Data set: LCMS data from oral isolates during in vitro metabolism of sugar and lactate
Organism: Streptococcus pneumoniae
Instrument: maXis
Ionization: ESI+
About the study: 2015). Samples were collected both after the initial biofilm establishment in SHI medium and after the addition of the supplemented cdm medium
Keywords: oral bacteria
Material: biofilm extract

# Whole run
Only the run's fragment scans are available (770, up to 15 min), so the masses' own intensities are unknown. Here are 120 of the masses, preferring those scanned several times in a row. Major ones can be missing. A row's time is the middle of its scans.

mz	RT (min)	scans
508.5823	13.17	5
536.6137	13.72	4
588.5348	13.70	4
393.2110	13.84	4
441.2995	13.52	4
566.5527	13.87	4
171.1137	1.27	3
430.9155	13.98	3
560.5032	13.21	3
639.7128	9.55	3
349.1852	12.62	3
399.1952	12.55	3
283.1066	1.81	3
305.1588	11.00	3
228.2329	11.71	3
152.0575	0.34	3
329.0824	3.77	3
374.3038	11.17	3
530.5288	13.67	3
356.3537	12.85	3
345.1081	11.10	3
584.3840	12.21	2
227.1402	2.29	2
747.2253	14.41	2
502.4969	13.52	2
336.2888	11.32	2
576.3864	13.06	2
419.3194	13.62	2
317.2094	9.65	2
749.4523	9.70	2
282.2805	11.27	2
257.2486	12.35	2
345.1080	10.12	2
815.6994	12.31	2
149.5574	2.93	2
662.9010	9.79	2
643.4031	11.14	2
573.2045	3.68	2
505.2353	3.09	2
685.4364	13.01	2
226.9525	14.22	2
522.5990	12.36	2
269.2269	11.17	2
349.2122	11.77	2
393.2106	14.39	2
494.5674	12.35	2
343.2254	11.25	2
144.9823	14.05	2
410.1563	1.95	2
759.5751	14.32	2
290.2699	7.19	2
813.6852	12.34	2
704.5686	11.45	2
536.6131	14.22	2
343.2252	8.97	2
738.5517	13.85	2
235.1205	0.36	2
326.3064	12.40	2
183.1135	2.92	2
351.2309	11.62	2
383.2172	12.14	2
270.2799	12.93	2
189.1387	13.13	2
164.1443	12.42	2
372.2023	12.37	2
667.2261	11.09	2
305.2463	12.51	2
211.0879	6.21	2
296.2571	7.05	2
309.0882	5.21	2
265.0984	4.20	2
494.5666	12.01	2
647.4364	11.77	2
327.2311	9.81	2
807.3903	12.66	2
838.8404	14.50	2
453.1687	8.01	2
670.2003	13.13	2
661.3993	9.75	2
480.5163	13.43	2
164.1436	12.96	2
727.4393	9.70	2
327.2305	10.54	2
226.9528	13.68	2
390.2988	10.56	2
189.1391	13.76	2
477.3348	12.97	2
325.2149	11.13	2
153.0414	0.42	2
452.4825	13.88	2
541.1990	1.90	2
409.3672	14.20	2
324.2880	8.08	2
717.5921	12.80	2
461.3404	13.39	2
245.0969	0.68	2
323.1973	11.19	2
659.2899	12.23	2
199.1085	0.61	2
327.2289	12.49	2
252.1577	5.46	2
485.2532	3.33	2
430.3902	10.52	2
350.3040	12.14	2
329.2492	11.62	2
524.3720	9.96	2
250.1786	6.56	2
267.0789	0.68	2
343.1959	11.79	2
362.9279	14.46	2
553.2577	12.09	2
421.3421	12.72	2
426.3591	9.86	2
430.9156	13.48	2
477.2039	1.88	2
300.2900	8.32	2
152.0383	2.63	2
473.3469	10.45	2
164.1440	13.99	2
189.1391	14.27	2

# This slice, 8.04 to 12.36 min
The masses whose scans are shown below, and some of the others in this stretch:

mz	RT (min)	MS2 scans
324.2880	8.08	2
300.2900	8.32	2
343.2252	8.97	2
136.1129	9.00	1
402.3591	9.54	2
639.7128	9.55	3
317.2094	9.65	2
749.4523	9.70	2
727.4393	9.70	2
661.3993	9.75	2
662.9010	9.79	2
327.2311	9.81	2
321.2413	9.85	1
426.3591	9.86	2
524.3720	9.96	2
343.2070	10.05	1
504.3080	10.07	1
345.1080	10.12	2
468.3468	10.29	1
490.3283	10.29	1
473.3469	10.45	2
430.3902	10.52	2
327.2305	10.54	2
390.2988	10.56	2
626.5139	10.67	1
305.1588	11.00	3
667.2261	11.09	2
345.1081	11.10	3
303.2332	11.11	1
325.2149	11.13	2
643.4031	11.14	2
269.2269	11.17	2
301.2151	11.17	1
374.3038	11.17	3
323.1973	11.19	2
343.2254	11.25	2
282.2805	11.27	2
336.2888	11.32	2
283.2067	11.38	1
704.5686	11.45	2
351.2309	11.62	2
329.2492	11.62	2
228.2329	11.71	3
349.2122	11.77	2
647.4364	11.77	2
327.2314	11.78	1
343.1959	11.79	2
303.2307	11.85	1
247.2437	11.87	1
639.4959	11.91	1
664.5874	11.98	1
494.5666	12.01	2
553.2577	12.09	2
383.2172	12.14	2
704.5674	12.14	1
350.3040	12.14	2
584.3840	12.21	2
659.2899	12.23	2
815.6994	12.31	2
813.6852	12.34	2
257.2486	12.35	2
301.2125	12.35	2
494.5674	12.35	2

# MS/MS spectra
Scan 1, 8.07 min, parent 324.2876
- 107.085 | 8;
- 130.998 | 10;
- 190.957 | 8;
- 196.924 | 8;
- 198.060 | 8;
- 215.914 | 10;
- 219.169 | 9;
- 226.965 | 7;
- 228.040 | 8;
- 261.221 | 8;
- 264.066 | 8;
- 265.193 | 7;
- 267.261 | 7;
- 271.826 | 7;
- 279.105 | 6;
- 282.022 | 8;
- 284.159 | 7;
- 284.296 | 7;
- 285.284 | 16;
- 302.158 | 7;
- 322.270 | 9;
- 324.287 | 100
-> Best ion formula, uncertain: C18H39NNaO2+. Another ion of the same compound would help confirm this.

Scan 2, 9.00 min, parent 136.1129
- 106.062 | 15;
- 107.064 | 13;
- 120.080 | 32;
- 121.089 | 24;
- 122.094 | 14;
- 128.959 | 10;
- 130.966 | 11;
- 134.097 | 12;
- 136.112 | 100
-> Composition C9H14N+; not identified further. This scan alone may not settle the call.

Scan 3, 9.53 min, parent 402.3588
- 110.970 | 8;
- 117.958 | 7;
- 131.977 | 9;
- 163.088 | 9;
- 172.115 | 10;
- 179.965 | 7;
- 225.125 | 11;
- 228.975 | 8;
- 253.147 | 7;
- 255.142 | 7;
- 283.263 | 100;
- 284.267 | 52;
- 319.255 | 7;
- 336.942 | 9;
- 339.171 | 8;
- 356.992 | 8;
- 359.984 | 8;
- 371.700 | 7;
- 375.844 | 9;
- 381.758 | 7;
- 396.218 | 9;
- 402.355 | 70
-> Best ion formula, uncertain: C23H48NO4+.
Peak assignments: 283.263 C18H35O2+; 402.355 precursor

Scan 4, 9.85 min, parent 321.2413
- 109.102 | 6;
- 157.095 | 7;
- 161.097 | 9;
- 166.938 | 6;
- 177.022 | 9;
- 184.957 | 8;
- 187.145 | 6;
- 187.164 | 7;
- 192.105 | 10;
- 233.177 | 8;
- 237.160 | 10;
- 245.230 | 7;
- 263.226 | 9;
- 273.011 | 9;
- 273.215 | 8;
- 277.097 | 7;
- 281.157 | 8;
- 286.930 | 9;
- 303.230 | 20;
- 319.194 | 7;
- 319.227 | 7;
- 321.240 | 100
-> Best ion formula, uncertain: C20H33O3+. This scan alone may not settle the call.

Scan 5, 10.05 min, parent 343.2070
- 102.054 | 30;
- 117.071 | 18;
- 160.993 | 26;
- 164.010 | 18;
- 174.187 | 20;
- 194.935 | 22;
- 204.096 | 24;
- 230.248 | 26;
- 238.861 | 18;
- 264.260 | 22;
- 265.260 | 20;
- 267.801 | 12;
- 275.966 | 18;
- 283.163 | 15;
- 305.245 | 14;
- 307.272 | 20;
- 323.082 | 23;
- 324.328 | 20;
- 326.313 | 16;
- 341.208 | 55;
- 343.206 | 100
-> By mass alone: 174.187 C10H24NO+, 102.054 C4H8NO2+.

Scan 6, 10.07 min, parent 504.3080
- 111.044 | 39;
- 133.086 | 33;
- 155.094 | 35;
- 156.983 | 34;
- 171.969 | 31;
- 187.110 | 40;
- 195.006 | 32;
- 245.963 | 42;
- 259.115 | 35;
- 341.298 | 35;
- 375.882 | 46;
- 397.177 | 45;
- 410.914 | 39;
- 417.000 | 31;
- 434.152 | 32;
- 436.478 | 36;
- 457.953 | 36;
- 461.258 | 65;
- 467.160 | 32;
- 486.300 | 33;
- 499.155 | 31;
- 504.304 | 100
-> Best ion formula, uncertain: C23H48NNaO7P+. This scan alone may not settle the call.

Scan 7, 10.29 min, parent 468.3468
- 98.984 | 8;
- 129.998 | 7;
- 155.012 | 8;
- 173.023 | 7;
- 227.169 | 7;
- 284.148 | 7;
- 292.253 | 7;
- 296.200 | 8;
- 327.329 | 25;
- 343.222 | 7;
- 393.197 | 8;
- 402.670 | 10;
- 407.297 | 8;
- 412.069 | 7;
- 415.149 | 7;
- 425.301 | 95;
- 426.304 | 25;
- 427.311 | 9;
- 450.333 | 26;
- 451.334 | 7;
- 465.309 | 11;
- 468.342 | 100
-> Probably LPE O-18:0, C23H50NO6P, as [M+H]+. This scan alone may not settle the call.
Peak assignments: 98.984 H4O4P+; 296.200 C13H31NO4P+; 327.329 C21H43O2+; 343.222 C15H36O6P+; 425.301 C21H46O6P+ (loss of C2H5N); 450.333 C23H49NO5P+ (loss of H2O); 468.342 precursor

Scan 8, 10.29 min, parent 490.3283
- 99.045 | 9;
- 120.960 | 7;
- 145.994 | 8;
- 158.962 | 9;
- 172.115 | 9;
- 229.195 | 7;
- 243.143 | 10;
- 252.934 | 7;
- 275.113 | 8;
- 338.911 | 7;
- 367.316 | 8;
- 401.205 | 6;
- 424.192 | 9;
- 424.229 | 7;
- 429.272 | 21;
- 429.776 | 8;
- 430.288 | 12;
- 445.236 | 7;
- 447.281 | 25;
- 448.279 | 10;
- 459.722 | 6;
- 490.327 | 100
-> Comes out with scan 7, and together they fit one molecule, C23H50NO6P, as [M+H]+ there and [M+Na]+ here. That would make the ion C23H50NNaO6P+.

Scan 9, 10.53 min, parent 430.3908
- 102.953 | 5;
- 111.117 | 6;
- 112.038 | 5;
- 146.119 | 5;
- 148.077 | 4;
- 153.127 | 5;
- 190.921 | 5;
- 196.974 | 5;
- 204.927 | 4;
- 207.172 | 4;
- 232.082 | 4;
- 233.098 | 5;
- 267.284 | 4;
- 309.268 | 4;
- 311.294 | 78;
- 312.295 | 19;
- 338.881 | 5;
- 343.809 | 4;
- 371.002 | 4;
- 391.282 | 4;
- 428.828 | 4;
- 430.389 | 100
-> Best ion formula, uncertain: C25H52NO4+.
Peak assignments: 111.117 C8H15+; 112.038 C5H6NO2+; 153.127 C10H17O+; 207.172 C14H23O+; 311.294 C20H39O2+; 430.389 precursor

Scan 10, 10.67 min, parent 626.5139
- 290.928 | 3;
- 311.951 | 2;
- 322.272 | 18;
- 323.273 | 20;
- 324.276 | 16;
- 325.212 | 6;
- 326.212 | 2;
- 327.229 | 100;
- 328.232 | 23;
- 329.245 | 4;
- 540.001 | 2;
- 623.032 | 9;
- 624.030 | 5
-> Best ion formula, uncertain: C40H68NO4+. Another ion of the same compound would help confirm this.
Peak assignments: 322.272 C20H36NO2+; 323.273 C24H35+; 325.212 C22H29O2+; 327.229 C22H31O2+

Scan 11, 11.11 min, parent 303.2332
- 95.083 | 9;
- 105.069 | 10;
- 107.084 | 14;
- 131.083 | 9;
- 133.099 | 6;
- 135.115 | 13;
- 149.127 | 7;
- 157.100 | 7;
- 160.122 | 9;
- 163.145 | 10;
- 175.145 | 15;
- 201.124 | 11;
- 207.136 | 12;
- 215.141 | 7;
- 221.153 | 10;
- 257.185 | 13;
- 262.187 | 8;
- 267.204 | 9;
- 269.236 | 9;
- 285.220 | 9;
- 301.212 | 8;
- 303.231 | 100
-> Composition C20H31O2+; not identified further.

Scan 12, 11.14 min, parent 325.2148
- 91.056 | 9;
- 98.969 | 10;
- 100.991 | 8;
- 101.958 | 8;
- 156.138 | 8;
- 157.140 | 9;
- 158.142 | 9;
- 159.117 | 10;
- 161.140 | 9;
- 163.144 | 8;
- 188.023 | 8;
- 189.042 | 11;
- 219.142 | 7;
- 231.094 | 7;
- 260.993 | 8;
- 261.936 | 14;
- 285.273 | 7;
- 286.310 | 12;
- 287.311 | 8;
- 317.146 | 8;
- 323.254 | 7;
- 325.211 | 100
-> Composition C20H30NaO2+; not identified further. Another ion of the same compound would help confirm this.

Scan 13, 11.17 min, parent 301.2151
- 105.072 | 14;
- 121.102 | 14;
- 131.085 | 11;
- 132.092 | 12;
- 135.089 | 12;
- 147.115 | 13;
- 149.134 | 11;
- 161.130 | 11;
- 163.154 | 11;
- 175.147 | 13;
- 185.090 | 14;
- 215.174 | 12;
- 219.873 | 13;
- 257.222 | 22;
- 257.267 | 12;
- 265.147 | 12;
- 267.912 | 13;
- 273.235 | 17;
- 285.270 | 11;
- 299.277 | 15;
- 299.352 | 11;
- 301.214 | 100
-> Composition C18H30NaO2+; not identified further. Another ion of the same compound would help confirm this.

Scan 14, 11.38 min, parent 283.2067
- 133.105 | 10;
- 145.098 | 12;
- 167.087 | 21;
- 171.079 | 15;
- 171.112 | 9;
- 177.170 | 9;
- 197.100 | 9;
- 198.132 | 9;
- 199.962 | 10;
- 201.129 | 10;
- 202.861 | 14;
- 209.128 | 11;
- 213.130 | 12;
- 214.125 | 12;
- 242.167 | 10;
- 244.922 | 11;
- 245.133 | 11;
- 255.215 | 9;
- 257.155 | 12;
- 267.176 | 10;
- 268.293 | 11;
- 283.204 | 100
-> Best ion formula, uncertain: C20H27O+.

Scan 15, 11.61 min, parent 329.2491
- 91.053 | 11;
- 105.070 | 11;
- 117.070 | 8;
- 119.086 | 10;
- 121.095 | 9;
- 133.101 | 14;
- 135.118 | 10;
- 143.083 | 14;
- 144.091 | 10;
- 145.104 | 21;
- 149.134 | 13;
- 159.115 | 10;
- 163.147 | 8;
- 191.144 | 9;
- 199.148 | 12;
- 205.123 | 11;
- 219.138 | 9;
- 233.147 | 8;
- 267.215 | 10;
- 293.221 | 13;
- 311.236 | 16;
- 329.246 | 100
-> Best ion formula, uncertain: C22H33O2+.
Peak assignments: 91.053 C7H7+; 105.070 C8H9+; 117.070 C9H9+; 119.086 C9H11+; 133.101 C10H13+; 135.118 C10H15+; 143.083 C11H11+; 149.134 C11H17+; 159.115 C12H15+; 163.147 C12H19+; 191.144 C13H19O+; 199.148 C15H19+; 205.123 C13H17O2+; 219.138 C14H19O2+; 311.236 C22H31O+ (loss of H2O); 329.246 precursor

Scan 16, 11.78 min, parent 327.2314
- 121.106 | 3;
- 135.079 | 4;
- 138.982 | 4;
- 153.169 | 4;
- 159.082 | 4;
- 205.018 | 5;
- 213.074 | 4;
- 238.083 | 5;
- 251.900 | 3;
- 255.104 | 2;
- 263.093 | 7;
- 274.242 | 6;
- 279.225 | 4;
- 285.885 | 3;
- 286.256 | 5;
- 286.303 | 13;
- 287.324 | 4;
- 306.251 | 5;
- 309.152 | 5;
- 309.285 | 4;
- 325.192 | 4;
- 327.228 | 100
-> Best ion formula, uncertain: C20H32NaO2+. Another ion of the same compound would help confirm this.

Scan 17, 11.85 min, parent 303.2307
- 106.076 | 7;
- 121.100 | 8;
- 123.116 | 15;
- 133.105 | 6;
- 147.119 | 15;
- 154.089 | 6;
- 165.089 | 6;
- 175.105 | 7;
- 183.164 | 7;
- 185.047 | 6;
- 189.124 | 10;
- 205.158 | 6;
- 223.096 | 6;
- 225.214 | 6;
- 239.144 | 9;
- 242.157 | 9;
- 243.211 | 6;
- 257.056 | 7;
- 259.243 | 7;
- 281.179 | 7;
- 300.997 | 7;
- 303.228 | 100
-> Best ion formula, uncertain: C20H31O2+. This scan alone may not settle the call.

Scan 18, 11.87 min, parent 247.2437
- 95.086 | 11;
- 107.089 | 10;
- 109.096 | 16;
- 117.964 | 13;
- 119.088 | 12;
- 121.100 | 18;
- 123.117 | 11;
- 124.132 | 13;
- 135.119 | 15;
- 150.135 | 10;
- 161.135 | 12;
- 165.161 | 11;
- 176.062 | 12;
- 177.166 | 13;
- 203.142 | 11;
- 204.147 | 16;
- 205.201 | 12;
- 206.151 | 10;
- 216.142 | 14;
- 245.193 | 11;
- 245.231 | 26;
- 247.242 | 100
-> Best ion formula, uncertain: C18H31+. Some main peaks are unassigned, so the spectrum may be mixed.

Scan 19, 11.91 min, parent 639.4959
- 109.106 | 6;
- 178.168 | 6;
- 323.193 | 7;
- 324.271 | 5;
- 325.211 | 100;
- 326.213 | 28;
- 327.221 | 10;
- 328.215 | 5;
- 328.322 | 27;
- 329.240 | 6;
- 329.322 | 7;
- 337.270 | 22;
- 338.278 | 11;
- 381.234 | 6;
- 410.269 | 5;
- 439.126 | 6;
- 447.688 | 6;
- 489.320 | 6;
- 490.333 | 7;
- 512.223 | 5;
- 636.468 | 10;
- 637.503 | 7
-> Best ion formula, uncertain: C36H67N2O7+. This scan alone may not settle the call.
Peak assignments: 324.271 C23H34N+; 325.211 C17H29N2O4+; 328.322 C20H42NO2+; 329.240 C17H33N2O4+; 329.322 C24H41+; 381.234 C20H33N2O5+

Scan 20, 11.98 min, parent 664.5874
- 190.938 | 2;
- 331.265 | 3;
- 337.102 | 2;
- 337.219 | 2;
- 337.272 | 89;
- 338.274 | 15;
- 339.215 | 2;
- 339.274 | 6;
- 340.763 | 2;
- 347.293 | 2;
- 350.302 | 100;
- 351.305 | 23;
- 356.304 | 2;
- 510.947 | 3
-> Best ion formula, uncertain: C39H79NNaO5+.

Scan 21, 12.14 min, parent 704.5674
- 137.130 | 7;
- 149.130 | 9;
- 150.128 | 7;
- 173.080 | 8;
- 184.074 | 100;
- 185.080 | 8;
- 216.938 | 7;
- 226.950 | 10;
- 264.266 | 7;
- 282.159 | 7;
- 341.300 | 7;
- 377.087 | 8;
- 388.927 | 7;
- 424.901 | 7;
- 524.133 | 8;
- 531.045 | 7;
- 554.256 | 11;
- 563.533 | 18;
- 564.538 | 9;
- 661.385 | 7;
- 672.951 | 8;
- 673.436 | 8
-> C39H79NO7P+; most likely C39H78NO7P as [M+H]+. No structure assigned. Class: Glycerophospholipids. This scan alone may not settle the call.
Peak assignments: 150.128 C10H16N+; 173.080 C8H13O4+; 264.266 C18H34N+

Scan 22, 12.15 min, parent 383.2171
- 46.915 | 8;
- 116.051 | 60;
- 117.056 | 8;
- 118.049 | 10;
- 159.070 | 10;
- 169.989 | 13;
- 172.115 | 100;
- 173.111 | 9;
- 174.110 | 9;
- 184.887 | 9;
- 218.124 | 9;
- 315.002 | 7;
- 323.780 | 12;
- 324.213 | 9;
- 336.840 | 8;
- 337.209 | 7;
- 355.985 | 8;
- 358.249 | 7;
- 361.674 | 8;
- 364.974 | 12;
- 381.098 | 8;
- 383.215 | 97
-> By mass alone: 118.049 C4H8NO3+.

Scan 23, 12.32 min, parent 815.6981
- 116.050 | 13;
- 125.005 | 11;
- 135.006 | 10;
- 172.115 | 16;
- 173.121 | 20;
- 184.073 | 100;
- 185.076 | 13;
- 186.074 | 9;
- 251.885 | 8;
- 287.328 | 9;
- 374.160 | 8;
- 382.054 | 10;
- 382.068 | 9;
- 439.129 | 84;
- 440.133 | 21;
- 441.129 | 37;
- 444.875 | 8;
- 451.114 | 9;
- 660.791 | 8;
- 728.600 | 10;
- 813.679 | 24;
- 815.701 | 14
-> Tentatively the lipid SM 42:1;O2 (C47H95N2O6P, [M+H]+).

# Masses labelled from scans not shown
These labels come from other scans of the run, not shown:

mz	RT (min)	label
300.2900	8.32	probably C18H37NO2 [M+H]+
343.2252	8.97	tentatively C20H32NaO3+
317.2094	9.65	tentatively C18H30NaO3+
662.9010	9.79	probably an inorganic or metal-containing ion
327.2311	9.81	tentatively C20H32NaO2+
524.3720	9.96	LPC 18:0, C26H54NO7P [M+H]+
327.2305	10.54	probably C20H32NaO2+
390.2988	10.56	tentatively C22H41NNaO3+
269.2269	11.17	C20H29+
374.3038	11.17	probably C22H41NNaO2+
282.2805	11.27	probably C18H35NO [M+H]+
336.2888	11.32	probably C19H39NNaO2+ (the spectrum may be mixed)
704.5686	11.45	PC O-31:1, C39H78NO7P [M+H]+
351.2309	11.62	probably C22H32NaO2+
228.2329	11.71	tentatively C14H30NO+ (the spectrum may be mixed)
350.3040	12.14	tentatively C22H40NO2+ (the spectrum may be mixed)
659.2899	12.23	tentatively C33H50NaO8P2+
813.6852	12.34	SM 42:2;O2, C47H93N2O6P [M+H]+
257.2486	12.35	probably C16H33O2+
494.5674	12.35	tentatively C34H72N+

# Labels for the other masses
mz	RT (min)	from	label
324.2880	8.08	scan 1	tentatively C18H39NNaO2+
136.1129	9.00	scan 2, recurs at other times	probably C9H14N+ (perhaps background, or a peak's tail)
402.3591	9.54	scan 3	tentatively C23H48NO4+
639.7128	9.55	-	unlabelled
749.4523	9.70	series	probably a PEG-type polymer or detergent, one of a series 44.026 Da apart in neutral mass
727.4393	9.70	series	probably a PEG-type polymer or detergent, one of a series 44.026 Da apart in neutral mass
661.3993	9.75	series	probably a PEG-type polymer or detergent, one of a series 44.026 Da apart in neutral mass
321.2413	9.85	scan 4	tentatively C20H33O3+
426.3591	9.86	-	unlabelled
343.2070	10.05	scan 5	unlabelled
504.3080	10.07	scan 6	tentatively C23H48NNaO7P+
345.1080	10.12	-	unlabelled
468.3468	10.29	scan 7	likely LPE O-18:0, C23H50NO6P [M+H]+
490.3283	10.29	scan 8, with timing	probably [M+Na]+ of the molecule that gives 468.3468 (likely LPE O-18:0)
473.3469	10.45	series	probably a PEG-type polymer or detergent, one of a series 44.026 Da apart in neutral mass
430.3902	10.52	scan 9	tentatively C25H52NO4+
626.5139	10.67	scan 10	tentatively C40H68NO4+
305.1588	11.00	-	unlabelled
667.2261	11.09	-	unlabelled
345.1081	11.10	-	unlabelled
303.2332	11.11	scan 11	probably C20H31O2+
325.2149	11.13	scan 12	probably C20H30NaO2+
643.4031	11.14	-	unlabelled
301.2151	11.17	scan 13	probably C18H30NaO2+
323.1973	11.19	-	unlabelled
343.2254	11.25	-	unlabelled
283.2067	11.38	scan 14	tentatively C20H27O+
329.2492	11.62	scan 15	tentatively C22H33O2+
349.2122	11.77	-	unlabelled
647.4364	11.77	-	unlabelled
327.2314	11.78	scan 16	tentatively C20H32NaO2+
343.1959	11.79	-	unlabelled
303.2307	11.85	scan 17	tentatively C20H31O2+
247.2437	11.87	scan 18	tentatively C18H31+ (the spectrum may be mixed)
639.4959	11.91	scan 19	tentatively C36H67N2O7+
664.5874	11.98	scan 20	tentatively C39H79NNaO5+
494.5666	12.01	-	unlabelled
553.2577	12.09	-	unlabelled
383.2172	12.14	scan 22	unlabelled
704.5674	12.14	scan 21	probably C39H78NO7P [M+H]+
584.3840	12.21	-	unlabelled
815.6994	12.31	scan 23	tentatively SM 42:1;O2, C47H95N2O6P [M+H]+
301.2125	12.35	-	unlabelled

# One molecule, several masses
- At 10.29 min, 2 masses probably come from one molecule, likely LPE O-18:0 (C23H50NO6P): 468.3468 [M+H]+ and 490.3283 [M+Na]+.